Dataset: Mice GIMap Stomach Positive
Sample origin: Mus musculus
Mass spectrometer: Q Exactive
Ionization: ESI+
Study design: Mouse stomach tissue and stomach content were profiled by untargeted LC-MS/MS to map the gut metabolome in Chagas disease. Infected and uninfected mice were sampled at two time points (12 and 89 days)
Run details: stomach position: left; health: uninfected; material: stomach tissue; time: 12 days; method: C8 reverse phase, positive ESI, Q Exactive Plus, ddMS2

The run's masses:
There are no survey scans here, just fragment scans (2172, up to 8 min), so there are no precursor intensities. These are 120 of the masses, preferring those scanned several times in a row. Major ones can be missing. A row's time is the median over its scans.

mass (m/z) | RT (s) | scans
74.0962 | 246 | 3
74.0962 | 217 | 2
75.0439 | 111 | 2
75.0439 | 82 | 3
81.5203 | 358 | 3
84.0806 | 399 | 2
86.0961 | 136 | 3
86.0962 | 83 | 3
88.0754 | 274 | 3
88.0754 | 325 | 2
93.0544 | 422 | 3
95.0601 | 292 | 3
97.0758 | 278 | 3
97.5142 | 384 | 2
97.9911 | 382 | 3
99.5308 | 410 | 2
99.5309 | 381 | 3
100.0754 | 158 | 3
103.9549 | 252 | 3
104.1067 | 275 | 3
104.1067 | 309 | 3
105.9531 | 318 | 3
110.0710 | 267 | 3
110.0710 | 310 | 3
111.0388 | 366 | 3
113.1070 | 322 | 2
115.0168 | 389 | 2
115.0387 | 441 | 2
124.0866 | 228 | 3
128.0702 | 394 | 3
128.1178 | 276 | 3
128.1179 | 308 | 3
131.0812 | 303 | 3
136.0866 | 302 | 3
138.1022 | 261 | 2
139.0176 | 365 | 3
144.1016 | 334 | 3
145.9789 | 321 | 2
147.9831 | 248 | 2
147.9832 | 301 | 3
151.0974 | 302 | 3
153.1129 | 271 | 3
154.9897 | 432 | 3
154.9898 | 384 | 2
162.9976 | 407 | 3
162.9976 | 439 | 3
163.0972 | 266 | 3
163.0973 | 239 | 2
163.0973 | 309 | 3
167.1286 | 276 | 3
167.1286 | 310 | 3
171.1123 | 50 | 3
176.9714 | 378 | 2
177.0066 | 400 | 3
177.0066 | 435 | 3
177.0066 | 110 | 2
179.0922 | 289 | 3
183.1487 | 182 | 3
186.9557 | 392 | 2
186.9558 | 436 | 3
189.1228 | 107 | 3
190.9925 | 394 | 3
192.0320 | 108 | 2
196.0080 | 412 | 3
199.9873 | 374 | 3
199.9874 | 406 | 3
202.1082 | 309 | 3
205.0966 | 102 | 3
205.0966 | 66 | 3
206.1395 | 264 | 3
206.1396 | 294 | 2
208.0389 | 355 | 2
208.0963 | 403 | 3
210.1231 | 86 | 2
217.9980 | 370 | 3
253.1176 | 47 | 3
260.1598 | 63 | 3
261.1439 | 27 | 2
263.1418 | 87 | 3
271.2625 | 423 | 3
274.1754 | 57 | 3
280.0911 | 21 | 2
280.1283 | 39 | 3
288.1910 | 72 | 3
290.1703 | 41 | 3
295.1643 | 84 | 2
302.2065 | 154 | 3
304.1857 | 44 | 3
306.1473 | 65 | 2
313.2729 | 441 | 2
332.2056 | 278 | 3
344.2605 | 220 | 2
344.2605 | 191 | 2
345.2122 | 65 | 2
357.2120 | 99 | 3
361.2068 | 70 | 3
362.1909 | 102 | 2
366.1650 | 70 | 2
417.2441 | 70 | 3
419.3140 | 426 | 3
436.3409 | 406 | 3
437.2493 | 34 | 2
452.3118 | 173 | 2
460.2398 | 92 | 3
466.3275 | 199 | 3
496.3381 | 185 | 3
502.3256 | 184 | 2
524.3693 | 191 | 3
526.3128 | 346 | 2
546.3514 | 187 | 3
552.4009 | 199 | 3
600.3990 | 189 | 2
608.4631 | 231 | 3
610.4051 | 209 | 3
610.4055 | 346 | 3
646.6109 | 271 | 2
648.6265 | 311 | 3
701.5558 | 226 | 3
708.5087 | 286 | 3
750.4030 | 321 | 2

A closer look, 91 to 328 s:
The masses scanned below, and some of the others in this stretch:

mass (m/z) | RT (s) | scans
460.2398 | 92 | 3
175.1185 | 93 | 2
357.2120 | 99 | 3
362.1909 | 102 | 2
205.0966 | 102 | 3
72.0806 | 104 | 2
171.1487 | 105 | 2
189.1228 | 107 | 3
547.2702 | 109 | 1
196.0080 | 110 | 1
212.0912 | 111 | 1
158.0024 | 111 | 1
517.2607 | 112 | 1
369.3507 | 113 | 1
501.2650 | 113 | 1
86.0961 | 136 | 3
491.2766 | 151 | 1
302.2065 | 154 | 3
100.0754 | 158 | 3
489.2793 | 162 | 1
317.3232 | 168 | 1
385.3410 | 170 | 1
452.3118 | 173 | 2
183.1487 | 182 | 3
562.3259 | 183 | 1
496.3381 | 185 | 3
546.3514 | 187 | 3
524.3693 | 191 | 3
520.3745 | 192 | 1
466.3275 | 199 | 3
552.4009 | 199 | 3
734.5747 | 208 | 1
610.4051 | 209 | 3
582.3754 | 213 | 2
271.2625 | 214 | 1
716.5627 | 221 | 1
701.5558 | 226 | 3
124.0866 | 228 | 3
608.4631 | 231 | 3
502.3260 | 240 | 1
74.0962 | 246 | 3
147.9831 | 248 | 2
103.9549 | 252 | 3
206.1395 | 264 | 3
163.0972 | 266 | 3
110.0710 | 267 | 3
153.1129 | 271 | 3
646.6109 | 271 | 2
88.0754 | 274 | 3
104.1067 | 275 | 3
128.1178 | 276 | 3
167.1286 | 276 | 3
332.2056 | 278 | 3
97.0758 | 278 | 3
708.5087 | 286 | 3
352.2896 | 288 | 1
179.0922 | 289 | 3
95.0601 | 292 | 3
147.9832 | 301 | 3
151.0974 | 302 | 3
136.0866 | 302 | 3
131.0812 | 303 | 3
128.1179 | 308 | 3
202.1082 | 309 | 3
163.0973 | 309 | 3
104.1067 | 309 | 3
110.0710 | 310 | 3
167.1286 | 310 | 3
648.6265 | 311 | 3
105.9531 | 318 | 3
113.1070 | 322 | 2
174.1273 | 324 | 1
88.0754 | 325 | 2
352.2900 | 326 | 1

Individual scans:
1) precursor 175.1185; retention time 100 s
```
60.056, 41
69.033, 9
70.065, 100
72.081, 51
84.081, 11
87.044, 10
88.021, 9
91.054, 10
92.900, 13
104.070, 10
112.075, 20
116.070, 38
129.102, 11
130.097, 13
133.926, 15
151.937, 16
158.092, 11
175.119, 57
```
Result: [M+H]+ of C6H14N4O2, probably Arginine, NC(N)=NCCCC(N)C(=O)O. Likely class: Carboxylic acids and derivatives.
Assigned peaks: 175.119 C6H15N4O2+ precursor; 158.092 C6H12N3O2+; 130.097 C5H12N3O+; 116.070 C5H10NO2+ (piece *CCCC(N)C(=O)O); 104.070 C4H10NO2+ (piece *CCC(N)C(=O)O); 87.044 C4H7O2+; 84.081 C5H10N+; 72.081 C4H10N+; 70.065 C4H8N+; 69.033 C4H5O+
Structure candidates for C6H14N4O2 [M+H]+, most likely first: 0.79 Arginine, NC(N)=NCCCC(N)C(=O)O; 0.21 other

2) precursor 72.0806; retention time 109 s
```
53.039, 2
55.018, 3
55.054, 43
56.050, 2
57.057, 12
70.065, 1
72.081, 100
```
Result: The ion is C4H10N+.
Assigned peaks: 72.081 C4H10N+ precursor; 56.050 C3H6N+; 55.054 C4H7+

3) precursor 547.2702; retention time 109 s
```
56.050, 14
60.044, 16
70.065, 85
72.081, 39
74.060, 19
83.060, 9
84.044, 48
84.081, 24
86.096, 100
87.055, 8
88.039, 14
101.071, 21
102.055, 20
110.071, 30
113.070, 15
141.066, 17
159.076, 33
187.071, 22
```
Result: Best ion formula, uncertain: C22H39N6O10+.
Assigned peaks: 187.071 C7H11N2O4+; 159.076 C6H11N2O3+; 141.066 C6H9N2O2+; 113.070 C5H9N2O+; 110.071 C5H8N3+; 102.055 C4H8NO2+; 101.071 C4H9N2O+; 88.039 C3H6NO2+; 87.055 C3H7N2O+; 86.096 C5H12N+; 84.081 C5H10N+; 84.044 C4H6NO+; 83.060 C4H7N2+; 74.060 C3H8NO+; 72.081 C4H10N+; 70.065 C4H8N+; 60.044 C2H6NO+; 56.050 C3H6N+

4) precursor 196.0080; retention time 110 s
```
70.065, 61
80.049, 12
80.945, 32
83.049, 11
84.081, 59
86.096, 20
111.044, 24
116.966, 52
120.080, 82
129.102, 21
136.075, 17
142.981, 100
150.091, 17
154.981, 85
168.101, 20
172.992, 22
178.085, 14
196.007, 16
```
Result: Reads as metal adduct ion.

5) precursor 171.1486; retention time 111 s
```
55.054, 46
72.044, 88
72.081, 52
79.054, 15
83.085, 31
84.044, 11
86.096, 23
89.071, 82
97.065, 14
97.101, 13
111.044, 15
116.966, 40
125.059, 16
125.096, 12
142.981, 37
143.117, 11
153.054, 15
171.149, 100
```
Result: C9H19N2O+; most likely C9H18N2O as [M+H]+. No structure assigned.
Assigned peaks: 171.149 C9H19N2O+ precursor; 143.117 C7H15N2O+; 125.096 C8H13O+; 97.101 C7H13+; 97.065 C6H9O+; 89.071 C3H9N2O+; 86.096 C5H12N+; 84.044 C4H6NO+; 83.085 C6H11+; 79.054 C6H7+; 72.081 C4H10N+; 72.044 C3H6NO+; 55.054 C4H7+

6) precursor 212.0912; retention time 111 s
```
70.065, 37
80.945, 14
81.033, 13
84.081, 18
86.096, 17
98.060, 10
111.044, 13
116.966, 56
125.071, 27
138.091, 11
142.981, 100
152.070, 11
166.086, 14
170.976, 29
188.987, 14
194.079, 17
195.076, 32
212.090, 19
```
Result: Best ion formula, uncertain: C10H14NO4+.

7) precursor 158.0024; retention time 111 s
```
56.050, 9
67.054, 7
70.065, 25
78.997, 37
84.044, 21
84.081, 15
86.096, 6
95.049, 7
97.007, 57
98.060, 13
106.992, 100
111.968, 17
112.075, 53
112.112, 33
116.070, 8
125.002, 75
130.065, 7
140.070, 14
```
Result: Formula: undetermined. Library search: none.

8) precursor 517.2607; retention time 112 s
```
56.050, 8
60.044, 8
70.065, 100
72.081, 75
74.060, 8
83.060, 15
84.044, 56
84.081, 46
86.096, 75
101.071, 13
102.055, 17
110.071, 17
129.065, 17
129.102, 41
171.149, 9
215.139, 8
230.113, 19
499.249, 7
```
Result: Best ion formula, uncertain: C21H37N6O9+.
Assigned peaks: 499.249 C21H35N6O8+; 230.113 C9H16N3O4+; 215.139 C10H19N2O3+; 171.149 C9H19N2O+; 129.102 C6H13N2O+; 129.065 C5H9N2O2+; 110.071 C5H8N3+; 102.055 C4H8NO2+; 101.071 C4H9N2O+; 86.096 C5H12N+; 84.081 C5H10N+; 84.044 C4H6NO+; 83.060 C4H7N2+; 74.060 C3H8NO+; 72.081 C4H10N+; 70.065 C4H8N+; 60.044 C2H6NO+; 56.050 C3H6N+

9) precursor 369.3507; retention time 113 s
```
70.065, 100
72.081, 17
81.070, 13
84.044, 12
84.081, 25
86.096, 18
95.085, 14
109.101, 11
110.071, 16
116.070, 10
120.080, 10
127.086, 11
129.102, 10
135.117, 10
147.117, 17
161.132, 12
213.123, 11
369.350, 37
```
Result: Fragments with one fitting formula: 161.132 C12H17+, 147.117 C11H15+, 135.117 C10H15+, 129.102 C6H13N2O+, 127.086 C6H11N2O+, 120.080 C8H10N+, 116.070 C5H10NO2+, 110.071 C5H8N3+, 109.101 C8H13+, 95.085 C7H11+, 86.096 C5H12N+, 84.081 C5H10N+, 84.044 C4H6NO+, 81.070 C6H9+, 72.081 C4H10N+, 70.065 C4H8N+. Often a marker: 110.071 (histidine immonium), 86.096 (leucine or isoleucine immonium), 84.081 (lysine or pipecolate immonium); isomers are possible. Formula: undetermined. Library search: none.

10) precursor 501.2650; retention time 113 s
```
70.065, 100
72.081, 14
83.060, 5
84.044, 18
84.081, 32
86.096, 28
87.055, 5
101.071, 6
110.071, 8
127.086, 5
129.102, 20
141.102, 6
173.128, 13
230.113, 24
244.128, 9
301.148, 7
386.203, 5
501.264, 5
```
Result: Best ion formula, uncertain: C21H37N6O8+.
Assigned peaks: 501.264 C21H37N6O8+ precursor; 386.203 C16H28N5O6+; 244.128 C10H18N3O4+; 230.113 C9H16N3O4+; 173.128 C8H17N2O2+; 141.102 C7H13N2O+; 129.102 C6H13N2O+; 127.086 C6H11N2O+; 110.071 C5H8N3+; 101.071 C4H9N2O+; 87.055 C3H7N2O+; 86.096 C5H12N+; 84.081 C5H10N+; 84.044 C4H6NO+; 83.060 C4H7N2+; 72.081 C4H10N+; 70.065 C4H8N+

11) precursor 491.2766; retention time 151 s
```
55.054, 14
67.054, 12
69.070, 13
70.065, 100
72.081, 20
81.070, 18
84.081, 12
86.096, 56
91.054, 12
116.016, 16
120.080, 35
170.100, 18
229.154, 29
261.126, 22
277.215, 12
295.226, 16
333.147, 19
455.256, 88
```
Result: Best ion formula, uncertain: C23H43N2O7S+. This ion alone may not settle the call.
Assigned peaks: 455.256 C23H39N2O5S+; 333.147 C14H25N2O5S+; 295.226 C18H31O3+; 277.215 C18H29O2+; 229.154 C11H21N2O3+; 170.100 C9H16NS+; 120.080 C8H10N+; 116.016 C4H6NOS+; 91.054 C7H7+; 86.096 C5H12N+; 84.081 C5H10N+; 81.070 C6H9+; 72.081 C4H10N+; 70.065 C4H8N+; 69.070 C5H9+; 67.054 C5H7+; 55.054 C4H7+

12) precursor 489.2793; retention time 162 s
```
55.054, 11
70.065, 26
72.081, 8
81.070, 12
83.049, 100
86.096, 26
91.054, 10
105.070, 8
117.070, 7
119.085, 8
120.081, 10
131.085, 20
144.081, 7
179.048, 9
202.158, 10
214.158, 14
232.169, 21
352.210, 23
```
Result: Formula candidates: C23H41N2O9+ 0.65. Assuming C23H41N2O9+: fragments: 352.210 C19H30NO5+, 232.169 C15H22NO+, 214.158 C15H20N+, 202.158 C14H20N+, 179.048 C13H7O+, 144.081 C10H10N+, 131.085 C10H11+, 120.081 C8H10N+, 119.085 C9H11+, 117.070 C9H9+, 105.070 C8H9+, 91.054 C7H7+, 86.096 C5H12N+, 83.049 C5H7O+, 81.070 C6H9+, 72.081 C4H10N+, 70.065 C4H8N+, 55.054 C4H7+. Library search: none.

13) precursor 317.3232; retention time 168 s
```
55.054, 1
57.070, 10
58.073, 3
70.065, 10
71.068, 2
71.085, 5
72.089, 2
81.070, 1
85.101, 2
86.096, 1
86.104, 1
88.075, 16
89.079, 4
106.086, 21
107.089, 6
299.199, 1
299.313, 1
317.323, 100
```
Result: Best ion formula, uncertain: C19H42NO2+. What was isolated is the M+1 isotope of that ion.

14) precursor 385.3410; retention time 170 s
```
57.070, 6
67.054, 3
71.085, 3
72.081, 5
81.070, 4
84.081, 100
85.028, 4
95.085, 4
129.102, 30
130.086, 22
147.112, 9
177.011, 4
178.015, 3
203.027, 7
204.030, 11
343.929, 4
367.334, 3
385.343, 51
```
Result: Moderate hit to Lys-C16:0, CCCCCCCCCCCCCCCC(=O)NC(CCCCN)C(=O)O; C22H44N2O3 as [M+H]+. The formula is firmer than the structure. The isomer CCCCCCCCCCCCCCCC(=O)NCCCCC(N)C(=O)O fits about as well.
Assigned peaks: 385.343 C22H45N2O3+ precursor; 147.112 C6H15N2O2+; 130.086 C6H12NO2+; 129.102 C6H13N2O+; 95.085 C7H11+; 84.081 C5H10N+; 81.070 C6H9+; 71.085 C5H11+; 67.054 C5H7+; 57.070 C4H9+

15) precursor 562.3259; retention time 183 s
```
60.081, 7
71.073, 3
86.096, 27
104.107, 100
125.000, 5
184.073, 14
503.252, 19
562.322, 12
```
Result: Tentatively the lipid LPC 18:0 (C26H54NO7P, [M+K]+).
Assigned peaks: 562.322 C26H54KNO7P+ precursor; 503.252 C23H45KO7P+; 104.107 C5H14NO+; 86.096 C5H12N+; 60.081 C3H10N+

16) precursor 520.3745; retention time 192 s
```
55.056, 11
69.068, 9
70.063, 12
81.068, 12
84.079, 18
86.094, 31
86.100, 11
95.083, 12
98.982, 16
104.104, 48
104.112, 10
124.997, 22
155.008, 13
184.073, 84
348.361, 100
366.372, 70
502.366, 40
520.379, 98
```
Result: Formula candidates: C27H55NO6P+ 0.64. Top candidate: [M+H]+ of C27H54NO6P. Assuming C27H55NO6P+: fragment formulas: 366.372 C24H48NO+, 348.361 C24H46N+, 184.073 C5H15NO4P+. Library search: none.

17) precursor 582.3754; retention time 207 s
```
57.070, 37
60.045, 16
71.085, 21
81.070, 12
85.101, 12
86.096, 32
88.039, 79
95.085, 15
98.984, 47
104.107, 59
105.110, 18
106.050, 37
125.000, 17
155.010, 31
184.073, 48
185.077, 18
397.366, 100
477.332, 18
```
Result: Tentatively the lipid LPS 22:0 (C28H56NO9P, [M+H]+).
Assigned peaks: 477.332 C25H50O6P+; 397.366 C25H49O3+; 184.073 C5H15NO4P+; 155.010 C3H8O5P+; 125.000 C2H6O4P+; 106.050 C3H8NO3+; 104.107 C5H14NO+; 98.984 H4O4P+; 95.085 C7H11+; 88.039 C3H6NO2+; 86.096 C5H12N+; 85.101 C6H13+; 81.070 C6H9+; 71.085 C5H11+; 60.045 C2H6NO+; 57.070 C4H9+

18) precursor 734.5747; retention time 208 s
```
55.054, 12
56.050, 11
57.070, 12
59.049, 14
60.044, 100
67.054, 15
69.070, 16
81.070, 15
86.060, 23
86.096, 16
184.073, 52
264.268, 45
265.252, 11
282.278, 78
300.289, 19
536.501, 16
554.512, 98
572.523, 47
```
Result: Neutral losses: C6H10O5 to 572.523, C6H12O6 to 554.512. Formula candidates: C40H80NO10+ 0.84. Assuming C40H80NO10+: assigned ions: 572.523 C34H70NO5+, 554.512 C34H68NO4+, 536.501 C34H66NO3+, 300.289 C18H38NO2+, 282.278 C18H36NO+, 265.252 C18H33O+, 264.268 C18H34N+, 86.096 C5H12N+, 86.060 C4H8NO+, 81.070 C6H9+, 69.070 C5H9+, 67.054 C5H7+, 60.044 C2H6NO+, 59.049 C3H7O+, 57.070 C4H9+, 56.050 C3H6N+, 55.054 C4H7+. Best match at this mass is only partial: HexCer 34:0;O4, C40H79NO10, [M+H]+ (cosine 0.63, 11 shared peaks). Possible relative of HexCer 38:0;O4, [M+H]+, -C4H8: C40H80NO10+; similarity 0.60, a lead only.

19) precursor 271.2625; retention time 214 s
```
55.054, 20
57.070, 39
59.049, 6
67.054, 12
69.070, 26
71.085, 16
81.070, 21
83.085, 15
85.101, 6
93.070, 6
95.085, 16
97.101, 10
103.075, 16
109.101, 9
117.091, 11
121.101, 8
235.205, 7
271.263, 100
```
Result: Fragments with one fitting formula: 117.091 C6H13O2+, 103.075 C5H11O2+, 97.101 C7H13+, 85.101 C6H13+, 83.085 C6H11+, 71.085 C5H11+, 69.070 C5H9+, 67.054 C5H7+, 59.049 C3H7O+, 57.070 C4H9+, 55.054 C4H7+. Formula: undetermined. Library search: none.

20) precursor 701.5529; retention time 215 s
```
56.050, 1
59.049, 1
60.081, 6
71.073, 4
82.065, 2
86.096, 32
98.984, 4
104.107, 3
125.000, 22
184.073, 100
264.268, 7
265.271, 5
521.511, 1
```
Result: Fragments with one fitting formula: 86.096 C5H12N+, 60.081 C3H10N+. Formula: undetermined. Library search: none.

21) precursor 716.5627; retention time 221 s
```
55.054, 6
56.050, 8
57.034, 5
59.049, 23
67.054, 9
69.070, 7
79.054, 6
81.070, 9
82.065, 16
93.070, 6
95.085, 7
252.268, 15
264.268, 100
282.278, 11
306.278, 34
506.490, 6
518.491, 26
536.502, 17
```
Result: Likely the lipid HexCer 34:1;O3 (C40H77NO9, [M+H]+).
Assigned peaks: 536.502 C34H66NO3+; 518.491 C34H64NO2+; 506.490 C33H64NO2+; 306.278 C20H36NO+; 282.278 C18H36NO+; 264.268 C18H34N+; 252.268 C17H34N+; 95.085 C7H11+; 93.070 C7H9+; 82.065 C5H8N+; 81.070 C6H9+; 79.054 C6H7+; 69.070 C5H9+; 67.054 C5H7+; 59.049 C3H7O+; 57.034 C3H5O+; 56.050 C3H6N+; 55.054 C4H7+

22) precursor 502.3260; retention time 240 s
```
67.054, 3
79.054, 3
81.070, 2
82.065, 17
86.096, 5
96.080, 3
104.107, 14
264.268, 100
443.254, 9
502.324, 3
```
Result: C24H50NNaO6P+; most likely C24H50NO6P as [M+Na]+. No structure assigned.
Assigned peaks: 502.324 C24H50NNaO6P+ precursor; 264.268 C18H34N+; 104.107 C5H14NO+; 86.096 C5H12N+; 82.065 C5H8N+

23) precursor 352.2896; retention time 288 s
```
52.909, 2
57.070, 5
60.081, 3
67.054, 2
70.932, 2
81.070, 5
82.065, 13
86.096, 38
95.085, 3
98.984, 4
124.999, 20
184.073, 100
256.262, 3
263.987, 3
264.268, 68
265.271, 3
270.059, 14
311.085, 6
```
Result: Fragments with one fitting formula: 86.096 C5H12N+, 82.065 C5H8N+, 81.070 C6H9+, 57.070 C4H9+. Formula: undetermined. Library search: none.

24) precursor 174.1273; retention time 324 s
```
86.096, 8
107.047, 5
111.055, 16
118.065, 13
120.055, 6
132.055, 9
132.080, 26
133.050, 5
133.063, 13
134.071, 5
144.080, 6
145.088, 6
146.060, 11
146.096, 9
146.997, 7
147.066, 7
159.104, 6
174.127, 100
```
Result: The ion is C12H16N+.

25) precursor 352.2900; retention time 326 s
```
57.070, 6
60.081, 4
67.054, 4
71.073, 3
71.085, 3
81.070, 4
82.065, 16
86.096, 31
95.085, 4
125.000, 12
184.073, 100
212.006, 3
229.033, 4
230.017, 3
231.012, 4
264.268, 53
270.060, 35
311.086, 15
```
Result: Fragments with one fitting formula: 86.096 C5H12N+, 82.065 C5H8N+, 57.070 C4H9+. Formula: undetermined. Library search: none.

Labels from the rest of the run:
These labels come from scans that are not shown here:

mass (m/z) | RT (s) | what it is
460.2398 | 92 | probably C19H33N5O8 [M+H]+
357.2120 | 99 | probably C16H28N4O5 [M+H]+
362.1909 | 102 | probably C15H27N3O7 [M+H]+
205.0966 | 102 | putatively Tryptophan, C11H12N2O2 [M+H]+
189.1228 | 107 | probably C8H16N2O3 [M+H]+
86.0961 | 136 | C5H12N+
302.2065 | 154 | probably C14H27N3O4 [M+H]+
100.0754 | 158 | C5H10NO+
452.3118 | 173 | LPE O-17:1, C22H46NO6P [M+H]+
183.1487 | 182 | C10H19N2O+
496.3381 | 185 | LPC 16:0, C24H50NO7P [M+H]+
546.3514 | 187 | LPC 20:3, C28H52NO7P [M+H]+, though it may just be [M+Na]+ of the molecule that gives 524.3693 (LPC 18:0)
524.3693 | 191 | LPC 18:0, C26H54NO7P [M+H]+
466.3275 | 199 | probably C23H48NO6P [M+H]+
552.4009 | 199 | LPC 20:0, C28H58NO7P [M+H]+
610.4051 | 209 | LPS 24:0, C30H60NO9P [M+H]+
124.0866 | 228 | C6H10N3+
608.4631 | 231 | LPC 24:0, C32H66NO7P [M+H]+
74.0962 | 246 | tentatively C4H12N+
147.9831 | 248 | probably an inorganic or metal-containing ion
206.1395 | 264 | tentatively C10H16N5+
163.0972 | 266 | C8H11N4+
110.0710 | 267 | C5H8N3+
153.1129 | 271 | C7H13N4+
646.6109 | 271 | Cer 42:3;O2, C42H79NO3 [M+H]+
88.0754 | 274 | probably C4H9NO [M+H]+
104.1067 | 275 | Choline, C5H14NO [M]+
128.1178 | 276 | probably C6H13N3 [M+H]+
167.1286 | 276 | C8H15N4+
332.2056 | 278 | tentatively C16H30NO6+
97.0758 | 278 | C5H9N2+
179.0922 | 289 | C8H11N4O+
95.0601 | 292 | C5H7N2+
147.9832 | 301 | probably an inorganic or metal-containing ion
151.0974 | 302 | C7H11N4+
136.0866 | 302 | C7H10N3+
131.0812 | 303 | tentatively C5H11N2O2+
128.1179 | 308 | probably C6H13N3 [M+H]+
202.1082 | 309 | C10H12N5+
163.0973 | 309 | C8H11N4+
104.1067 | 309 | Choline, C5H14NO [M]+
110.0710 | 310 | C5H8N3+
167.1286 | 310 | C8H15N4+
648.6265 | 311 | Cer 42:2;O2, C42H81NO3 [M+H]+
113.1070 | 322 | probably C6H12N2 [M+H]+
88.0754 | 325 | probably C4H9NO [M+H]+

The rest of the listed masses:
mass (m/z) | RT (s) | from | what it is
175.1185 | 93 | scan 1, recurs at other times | likely Arginine, C6H14N4O2 [M+H]+ (perhaps background, or a peak's tail)
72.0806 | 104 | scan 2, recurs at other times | C4H10N+ (perhaps background, or a peak's tail)
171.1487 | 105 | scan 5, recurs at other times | probably C9H18N2O [M+H]+ (perhaps background, or a peak's tail)
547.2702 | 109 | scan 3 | tentatively C22H39N6O10+
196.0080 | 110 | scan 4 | probably a metal adduct ion
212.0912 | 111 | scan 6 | tentatively C10H14NO4+
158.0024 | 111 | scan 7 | not assigned
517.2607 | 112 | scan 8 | tentatively C21H37N6O9+
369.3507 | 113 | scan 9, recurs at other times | not assigned (perhaps background, or a peak's tail)
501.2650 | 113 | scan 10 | tentatively C21H37N6O8+
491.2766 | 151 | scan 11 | tentatively C23H43N2O7S+
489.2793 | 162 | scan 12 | not assigned
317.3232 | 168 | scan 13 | perhaps an isotope peak of C19H42NO2+
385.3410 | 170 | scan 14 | tentatively Lys-C16:0 or an isomer, C22H44N2O3 [M+H]+
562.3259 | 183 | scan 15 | tentatively LPC 18:0, C26H54NO7P [M+K]+
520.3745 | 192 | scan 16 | not assigned
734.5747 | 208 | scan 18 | not assigned
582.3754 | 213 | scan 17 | tentatively LPS 22:0, C28H56NO9P [M+H]+
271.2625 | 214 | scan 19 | not assigned
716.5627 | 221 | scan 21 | likely HexCer 34:1;O3, C40H77NO9 [M+H]+
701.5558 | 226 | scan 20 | not assigned
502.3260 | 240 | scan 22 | probably C24H50NO6P [M+Na]+
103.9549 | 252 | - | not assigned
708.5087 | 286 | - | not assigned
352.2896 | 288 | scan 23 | not assigned
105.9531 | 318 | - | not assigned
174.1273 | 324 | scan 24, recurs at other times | probably C12H16N+ (perhaps background, or a peak's tail)
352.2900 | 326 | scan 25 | not assigned